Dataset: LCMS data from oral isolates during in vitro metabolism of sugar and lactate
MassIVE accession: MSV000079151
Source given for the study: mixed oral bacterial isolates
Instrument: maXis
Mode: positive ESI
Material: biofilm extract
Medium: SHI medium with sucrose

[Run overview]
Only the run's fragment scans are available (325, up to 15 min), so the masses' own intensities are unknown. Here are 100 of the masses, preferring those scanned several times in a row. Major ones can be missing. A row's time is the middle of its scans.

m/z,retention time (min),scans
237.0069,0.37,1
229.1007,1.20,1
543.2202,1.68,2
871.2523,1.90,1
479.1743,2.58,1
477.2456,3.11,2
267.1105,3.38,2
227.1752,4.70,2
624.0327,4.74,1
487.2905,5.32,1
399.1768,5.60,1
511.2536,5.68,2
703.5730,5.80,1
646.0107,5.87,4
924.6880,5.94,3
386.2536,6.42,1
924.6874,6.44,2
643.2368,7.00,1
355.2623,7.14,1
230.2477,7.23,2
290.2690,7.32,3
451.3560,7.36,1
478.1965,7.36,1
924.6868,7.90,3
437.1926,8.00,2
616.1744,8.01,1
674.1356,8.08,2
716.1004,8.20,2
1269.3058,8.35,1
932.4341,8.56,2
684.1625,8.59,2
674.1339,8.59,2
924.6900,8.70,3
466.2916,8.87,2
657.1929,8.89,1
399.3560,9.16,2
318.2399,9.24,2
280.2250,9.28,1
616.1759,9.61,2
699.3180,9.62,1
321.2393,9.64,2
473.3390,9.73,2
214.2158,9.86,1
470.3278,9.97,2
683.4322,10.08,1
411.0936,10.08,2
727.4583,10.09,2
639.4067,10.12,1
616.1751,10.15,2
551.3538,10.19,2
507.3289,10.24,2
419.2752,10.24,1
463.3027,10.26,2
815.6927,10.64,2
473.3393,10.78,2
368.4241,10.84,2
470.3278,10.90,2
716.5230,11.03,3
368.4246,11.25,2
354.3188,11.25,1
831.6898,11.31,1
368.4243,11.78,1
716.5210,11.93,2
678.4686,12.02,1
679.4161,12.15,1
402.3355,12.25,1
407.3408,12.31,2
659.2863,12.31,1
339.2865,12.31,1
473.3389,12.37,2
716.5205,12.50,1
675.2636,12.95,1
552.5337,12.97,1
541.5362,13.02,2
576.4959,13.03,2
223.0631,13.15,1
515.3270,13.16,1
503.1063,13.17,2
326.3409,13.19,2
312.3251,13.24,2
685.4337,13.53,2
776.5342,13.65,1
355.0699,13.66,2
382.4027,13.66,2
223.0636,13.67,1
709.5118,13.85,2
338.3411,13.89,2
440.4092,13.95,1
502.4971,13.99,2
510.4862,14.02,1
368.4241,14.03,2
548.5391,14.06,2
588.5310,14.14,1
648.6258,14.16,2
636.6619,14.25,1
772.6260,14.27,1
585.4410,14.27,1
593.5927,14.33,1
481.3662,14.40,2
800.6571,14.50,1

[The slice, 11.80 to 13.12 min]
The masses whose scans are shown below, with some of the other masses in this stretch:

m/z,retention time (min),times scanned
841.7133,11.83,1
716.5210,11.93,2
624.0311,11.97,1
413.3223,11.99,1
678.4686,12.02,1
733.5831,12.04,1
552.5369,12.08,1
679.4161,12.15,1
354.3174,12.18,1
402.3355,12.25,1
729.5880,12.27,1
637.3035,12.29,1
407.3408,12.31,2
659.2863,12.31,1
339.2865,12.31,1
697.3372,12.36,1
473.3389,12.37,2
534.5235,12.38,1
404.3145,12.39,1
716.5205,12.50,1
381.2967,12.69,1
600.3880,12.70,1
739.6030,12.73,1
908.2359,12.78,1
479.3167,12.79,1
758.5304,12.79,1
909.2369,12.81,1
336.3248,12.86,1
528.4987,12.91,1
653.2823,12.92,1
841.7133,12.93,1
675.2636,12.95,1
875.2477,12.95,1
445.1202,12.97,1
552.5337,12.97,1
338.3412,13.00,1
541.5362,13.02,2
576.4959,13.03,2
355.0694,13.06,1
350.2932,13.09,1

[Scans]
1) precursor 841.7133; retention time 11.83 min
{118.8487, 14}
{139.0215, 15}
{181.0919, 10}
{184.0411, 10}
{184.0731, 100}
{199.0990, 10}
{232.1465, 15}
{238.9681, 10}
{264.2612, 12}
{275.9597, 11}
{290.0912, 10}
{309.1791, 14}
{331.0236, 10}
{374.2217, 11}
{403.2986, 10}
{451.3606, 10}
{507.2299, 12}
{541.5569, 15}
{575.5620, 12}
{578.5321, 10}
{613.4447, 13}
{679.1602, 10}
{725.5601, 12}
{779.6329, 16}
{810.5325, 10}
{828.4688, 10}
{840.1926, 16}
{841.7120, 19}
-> A weak lead: SM 44:2;O2, C49H97N2O6P, [M+H]+. A better scan would help confirm this. Confidence 0.69.
Peaks:
184.0411 C11H6NO2+
578.5321 C33H73NO4P+
779.6329 C46H88N2O5P+
841.7120 precursor

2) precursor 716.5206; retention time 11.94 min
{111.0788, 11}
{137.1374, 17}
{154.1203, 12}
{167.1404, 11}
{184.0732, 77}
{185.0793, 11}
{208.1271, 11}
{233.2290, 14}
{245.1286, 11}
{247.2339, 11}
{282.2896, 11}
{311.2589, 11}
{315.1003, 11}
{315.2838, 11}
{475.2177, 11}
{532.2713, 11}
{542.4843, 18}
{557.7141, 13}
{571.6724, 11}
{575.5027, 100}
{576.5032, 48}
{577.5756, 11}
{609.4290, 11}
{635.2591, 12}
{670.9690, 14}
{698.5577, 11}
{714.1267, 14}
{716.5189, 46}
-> Ion formula probably C39H75NO8P+. Confidence 0.82. Likely class: Glycerophospholipids.
Peaks:
111.0788 C7H11O+
245.1286 C12H22O3P+
311.2589 C19H35O3+
575.5027 C37H67O4+ (loss of C2H8NO4P)
716.5189 precursor

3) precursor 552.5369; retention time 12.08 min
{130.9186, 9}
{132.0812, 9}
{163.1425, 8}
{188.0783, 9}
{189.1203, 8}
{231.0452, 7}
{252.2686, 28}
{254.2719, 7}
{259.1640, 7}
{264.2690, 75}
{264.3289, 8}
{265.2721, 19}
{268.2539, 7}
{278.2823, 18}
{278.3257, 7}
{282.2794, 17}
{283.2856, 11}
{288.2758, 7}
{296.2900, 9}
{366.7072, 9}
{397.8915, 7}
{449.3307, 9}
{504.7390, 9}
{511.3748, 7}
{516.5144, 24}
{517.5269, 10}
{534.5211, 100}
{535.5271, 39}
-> [M+H]+ of Cer 18:1;O2/17:0, C35H69NO3 (rule-based lipid annotation).
Peaks:
132.0812 C9H10N+
252.2686 C17H34N+
264.2690 C18H34N+
278.2823 C19H36N+
282.2794 C18H36NO+
516.5144 C35H66NO+ (loss of 2 H2O)
534.5211 C35H68NO2+ (loss of H2O)

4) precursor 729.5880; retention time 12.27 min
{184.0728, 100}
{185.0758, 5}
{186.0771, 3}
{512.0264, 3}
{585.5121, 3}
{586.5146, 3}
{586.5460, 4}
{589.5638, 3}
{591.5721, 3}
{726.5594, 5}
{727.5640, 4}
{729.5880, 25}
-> Probably SM 36:2;O2, C41H81N2O6P, as [M+H]+. Confidence 0.75.
Peaks:
184.0728 C5H15NO4P+
729.5880 precursor

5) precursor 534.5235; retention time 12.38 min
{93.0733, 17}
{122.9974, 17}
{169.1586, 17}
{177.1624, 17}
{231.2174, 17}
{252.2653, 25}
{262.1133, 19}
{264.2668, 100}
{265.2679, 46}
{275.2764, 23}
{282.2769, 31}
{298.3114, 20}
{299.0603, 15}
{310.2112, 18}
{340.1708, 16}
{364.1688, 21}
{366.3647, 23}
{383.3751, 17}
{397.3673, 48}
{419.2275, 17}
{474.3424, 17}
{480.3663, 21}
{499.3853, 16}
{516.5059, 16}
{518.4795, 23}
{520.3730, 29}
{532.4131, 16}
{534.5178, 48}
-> The fragments point to ceramide: Cer 18:1;O2/17:0, C35H69NO3, [M+H-H2O]+.
Peaks:
169.1586 C11H21O+
177.1624 C13H21+
252.2653 C17H34N+
264.2668 C18H34N+
282.2769 C18H36NO+
298.3114 C19H40NO+
534.5178 precursor

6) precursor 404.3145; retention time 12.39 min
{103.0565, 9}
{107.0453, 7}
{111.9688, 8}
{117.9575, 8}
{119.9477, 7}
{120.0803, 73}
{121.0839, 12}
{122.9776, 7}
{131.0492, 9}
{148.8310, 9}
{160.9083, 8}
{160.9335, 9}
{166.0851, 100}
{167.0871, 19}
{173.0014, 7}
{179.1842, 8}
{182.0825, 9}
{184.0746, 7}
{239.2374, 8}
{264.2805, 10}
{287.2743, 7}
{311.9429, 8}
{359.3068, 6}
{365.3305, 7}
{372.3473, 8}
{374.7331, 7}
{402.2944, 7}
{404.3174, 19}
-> [M+H]+ of C25H41NO3; probably Phe-C16:0, CCCCCCCCCCCCCCCC(=O)NC(Cc1ccccc1)C(=O)O or a near isomer. Confidence 0.75. Likely class: Carboxylic acids and derivatives.
Chance of each structure for C25H41NO3 [M+H]+:
Phe-C16:0, CCCCCCCCCCCCCCCC(=O)NC(Cc1ccccc1)C(=O)O 43%
other 57%
Peaks:
120.0803 C8H10N+
131.0492 C9H7O+
166.0851 C9H12NO2+
182.0825 C9H12NO3+
239.2374 C16H31O+ (loss of C9H11NO2)
287.2743 C21H35+ (loss of C4H7NO3)
404.3174 precursor

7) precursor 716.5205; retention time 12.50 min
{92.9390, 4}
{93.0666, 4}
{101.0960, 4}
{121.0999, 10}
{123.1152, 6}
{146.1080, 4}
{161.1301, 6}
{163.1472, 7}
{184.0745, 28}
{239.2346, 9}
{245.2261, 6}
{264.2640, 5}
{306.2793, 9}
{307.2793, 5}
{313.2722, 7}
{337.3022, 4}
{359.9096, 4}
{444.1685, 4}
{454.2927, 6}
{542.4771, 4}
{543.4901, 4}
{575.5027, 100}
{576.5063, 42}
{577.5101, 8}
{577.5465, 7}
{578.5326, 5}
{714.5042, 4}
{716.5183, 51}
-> Composition C39H75NO8P+; not identified further. Confidence 0.98. Likely class: Glycerophospholipids.
Peaks:
121.0999 C9H13+
123.1152 C9H15+
163.1472 C12H19+
239.2346 C16H31O+
245.2261 C18H29+
306.2793 C20H36NO+
313.2722 C19H37O3+
454.2927 C21H45NO7P+
575.5027 C37H67O4+ (loss of C2H8NO4P)
716.5183 precursor

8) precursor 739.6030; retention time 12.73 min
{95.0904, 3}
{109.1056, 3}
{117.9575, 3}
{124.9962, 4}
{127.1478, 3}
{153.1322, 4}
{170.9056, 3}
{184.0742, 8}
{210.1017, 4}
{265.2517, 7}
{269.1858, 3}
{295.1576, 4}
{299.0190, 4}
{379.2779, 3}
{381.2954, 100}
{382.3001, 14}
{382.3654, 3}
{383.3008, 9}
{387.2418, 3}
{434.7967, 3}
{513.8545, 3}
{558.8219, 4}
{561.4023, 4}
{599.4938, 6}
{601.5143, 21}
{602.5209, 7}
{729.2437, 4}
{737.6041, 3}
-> Ion formula probably C42H84NaO8+. A better scan would help confirm this. Confidence 0.76.
Peaks:
599.4938 C35H67O7+
601.5143 C39H69O4+

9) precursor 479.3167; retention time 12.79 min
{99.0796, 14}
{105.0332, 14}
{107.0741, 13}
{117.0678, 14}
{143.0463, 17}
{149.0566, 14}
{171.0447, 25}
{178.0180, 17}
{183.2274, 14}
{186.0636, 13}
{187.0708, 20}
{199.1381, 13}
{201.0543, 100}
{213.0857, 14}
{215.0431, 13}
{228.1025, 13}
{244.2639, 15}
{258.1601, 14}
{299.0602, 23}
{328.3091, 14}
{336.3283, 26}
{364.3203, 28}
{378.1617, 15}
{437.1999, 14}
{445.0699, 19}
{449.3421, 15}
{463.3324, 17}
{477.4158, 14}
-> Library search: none. No confident formula.

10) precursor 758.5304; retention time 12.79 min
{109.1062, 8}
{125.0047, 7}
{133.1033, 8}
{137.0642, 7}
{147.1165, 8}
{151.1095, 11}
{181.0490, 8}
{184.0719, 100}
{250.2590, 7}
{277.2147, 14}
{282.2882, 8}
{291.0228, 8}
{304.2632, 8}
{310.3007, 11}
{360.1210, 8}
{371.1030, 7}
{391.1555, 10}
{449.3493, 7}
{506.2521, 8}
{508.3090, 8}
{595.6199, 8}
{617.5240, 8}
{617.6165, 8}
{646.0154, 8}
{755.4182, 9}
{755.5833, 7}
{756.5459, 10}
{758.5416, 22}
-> Ion formula probably C41H77NO9P+. Confidence 0.63.
Peaks:
147.1165 C11H15+
151.1095 C10H15O+
181.0490 C9H9O4+
184.0719 C5H15NO4P+
277.2147 C18H29O2+
304.2632 C20H34NO+
506.2521 C23H41NO9P+
617.5240 C36H74O5P+ (loss of C5H3NO4)

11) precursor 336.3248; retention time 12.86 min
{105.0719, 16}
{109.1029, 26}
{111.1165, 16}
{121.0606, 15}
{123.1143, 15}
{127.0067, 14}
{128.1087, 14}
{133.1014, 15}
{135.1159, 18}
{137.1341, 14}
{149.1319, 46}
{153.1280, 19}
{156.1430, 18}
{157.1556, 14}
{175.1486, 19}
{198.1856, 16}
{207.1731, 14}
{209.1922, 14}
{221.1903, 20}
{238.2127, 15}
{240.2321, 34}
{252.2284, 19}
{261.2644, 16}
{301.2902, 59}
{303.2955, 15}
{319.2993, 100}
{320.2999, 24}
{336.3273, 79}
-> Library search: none. Formula candidates: C22H42NO+, score 0.61. Top candidate: [M+H]+ of C22H41NO. Under C22H42NO+: fragment formulas: 319.2993 C22H39O+, 301.2902 C22H37+, 240.2321 C15H30NO+, 221.1903 C15H25O+, 207.1731 C14H23O+, 198.1856 C12H24NO+, 175.1486 C13H19+, 153.1280 C10H17O+, 149.1319 C11H17+, 137.1341 C10H17+, 135.1159 C10H15+, 133.1014 C10H13+, 111.1165 C8H15+.

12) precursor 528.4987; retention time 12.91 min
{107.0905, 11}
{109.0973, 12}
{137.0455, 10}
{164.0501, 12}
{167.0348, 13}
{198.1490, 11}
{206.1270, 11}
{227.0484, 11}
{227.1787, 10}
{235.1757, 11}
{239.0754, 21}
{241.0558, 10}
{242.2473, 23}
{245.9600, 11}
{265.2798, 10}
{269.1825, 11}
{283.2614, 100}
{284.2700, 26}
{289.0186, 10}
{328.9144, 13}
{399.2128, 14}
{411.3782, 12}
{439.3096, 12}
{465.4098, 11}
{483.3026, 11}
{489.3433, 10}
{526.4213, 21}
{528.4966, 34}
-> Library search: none. Formula candidates: C32H66NO4+, score 0.39.

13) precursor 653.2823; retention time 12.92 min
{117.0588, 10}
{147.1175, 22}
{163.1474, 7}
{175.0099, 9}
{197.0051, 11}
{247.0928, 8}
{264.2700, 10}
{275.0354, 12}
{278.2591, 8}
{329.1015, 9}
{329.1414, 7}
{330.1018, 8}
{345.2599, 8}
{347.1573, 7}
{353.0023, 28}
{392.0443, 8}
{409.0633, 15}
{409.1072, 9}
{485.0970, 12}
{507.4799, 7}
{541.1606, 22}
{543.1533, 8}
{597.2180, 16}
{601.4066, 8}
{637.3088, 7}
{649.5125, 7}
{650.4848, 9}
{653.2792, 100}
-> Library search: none. No confident formula. Mass differences fit C4H8 to 597.2180.

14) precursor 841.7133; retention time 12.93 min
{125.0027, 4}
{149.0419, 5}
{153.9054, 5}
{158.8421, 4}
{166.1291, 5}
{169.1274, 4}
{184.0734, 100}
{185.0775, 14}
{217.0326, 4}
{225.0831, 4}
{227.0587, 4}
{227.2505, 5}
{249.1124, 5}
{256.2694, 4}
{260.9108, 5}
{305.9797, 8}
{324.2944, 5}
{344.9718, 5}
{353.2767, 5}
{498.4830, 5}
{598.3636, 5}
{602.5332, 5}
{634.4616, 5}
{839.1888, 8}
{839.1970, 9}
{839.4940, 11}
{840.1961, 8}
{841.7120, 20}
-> Probably SM 44:2;O2, C49H97N2O6P, as [M+H]+. Confidence 0.75.

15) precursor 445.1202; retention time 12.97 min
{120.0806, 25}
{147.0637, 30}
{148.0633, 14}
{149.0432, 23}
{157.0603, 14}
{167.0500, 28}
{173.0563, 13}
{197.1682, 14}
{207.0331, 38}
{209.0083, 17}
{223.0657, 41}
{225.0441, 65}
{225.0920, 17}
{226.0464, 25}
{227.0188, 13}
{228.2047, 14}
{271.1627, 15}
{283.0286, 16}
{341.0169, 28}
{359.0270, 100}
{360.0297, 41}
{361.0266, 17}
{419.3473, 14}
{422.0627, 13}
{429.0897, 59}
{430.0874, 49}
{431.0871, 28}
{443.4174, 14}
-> Reads as siloxane background ion. A better scan would help confirm this. Confidence 0.90.

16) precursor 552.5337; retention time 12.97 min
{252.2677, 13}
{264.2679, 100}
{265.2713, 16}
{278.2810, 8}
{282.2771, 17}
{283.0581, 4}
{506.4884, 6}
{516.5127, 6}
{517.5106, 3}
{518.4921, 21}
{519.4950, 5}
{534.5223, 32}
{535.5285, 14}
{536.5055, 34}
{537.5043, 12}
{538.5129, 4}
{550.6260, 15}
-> Ion C35H70NO3+, likely [M+H]+ of C35H69NO3; structure open. Confidence 0.94. Likely class: Sphingolipids.
Peaks:
252.2677 C17H34N+
264.2679 C18H34N+
278.2810 C19H36N+
282.2771 C18H36NO+
506.4884 C33H64NO2+ (loss of C2H6O)
516.5127 C35H66NO+ (loss of 2 H2O)
518.4921 C34H64NO2+
534.5223 C35H68NO2+ (loss of H2O)
536.5055 C34H66NO3+ (loss of CH4)

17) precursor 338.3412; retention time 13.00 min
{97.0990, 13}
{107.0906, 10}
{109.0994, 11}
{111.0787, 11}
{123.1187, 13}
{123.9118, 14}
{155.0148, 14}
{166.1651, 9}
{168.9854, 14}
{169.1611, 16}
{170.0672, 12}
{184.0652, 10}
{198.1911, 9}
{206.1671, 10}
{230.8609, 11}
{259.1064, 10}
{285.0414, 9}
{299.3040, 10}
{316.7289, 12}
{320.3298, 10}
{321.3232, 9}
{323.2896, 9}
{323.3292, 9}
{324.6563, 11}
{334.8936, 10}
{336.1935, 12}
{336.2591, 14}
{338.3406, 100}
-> Ion formula probably C22H44NO+. A better scan would help confirm this.

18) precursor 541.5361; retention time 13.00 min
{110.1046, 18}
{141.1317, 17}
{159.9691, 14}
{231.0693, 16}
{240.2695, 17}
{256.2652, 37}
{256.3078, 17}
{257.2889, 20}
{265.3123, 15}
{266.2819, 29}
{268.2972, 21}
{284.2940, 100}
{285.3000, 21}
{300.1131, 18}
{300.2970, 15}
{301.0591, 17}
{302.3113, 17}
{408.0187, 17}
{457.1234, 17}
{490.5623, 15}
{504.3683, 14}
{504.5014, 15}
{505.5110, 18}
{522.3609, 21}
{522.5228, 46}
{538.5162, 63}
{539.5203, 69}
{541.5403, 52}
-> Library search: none. No confident formula. Mass differences fit 2 H2O to 505.5110.

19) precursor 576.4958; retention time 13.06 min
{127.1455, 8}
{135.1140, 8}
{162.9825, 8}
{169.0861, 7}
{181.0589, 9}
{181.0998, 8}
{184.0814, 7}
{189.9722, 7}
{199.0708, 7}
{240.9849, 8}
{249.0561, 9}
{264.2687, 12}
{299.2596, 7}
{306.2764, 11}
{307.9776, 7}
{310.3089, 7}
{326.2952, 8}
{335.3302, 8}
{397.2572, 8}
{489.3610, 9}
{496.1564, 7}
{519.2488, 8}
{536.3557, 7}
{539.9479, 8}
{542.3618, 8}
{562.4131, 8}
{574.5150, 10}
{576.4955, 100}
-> Composition C34H67NNaO4+; not identified further. This ion alone may not settle the call.

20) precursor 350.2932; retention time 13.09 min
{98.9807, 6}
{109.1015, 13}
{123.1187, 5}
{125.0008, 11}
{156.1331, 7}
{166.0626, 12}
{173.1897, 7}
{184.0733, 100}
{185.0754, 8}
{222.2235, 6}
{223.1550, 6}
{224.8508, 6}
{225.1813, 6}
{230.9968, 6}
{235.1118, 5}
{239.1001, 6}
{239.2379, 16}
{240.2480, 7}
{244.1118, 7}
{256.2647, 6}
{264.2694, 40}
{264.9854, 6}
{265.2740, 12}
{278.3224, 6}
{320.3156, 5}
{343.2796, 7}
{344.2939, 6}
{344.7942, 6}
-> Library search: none. Formula candidates: C18H40NO5+, score 0.37. Small ions: 173.1897 C11H25O+, 109.1015 C8H13+.

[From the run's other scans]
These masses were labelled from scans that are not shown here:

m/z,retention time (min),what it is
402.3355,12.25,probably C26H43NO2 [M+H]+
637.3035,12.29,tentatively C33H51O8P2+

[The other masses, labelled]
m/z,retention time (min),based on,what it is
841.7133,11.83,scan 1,"tentatively SM 44:2;O2, C49H97N2O6P [M+H]+"
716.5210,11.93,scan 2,tentatively C39H75NO8P+
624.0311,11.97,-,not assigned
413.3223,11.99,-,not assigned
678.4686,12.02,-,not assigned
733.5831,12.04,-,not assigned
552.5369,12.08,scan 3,"Cer 18:1;O2/17:0, C35H69NO3 [M+H]+"
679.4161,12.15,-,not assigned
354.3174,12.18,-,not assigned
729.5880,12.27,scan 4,"likely SM 36:2;O2, C41H81N2O6P [M+H]+"
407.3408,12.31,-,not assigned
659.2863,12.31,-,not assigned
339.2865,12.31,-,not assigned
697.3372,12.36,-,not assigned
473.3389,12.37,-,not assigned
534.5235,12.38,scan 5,"Cer 18:1;O2/17:0, C35H69NO3 [M+H-H2O]+"
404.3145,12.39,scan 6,"likely Phe-C16:0 or an isomer, C25H41NO3 [M+H]+"
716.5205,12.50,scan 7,C39H75NO8P+
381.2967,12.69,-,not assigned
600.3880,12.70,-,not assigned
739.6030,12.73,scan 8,tentatively C42H84NaO8+
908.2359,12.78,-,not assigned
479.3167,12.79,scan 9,not assigned
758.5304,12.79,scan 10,tentatively C41H77NO9P+
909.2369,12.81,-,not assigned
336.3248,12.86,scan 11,not assigned
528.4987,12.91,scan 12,not assigned
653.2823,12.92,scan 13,not assigned
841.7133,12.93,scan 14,"likely SM 44:2;O2, C49H97N2O6P [M+H]+"
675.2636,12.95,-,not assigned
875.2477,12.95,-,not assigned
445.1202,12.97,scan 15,probably a siloxane background ion
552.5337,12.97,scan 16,probably C35H69NO3 [M+H]+
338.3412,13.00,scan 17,tentatively C22H44NO+
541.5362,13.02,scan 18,not assigned
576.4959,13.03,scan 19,probably C34H67NNaO4+
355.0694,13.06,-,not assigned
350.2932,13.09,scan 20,not assigned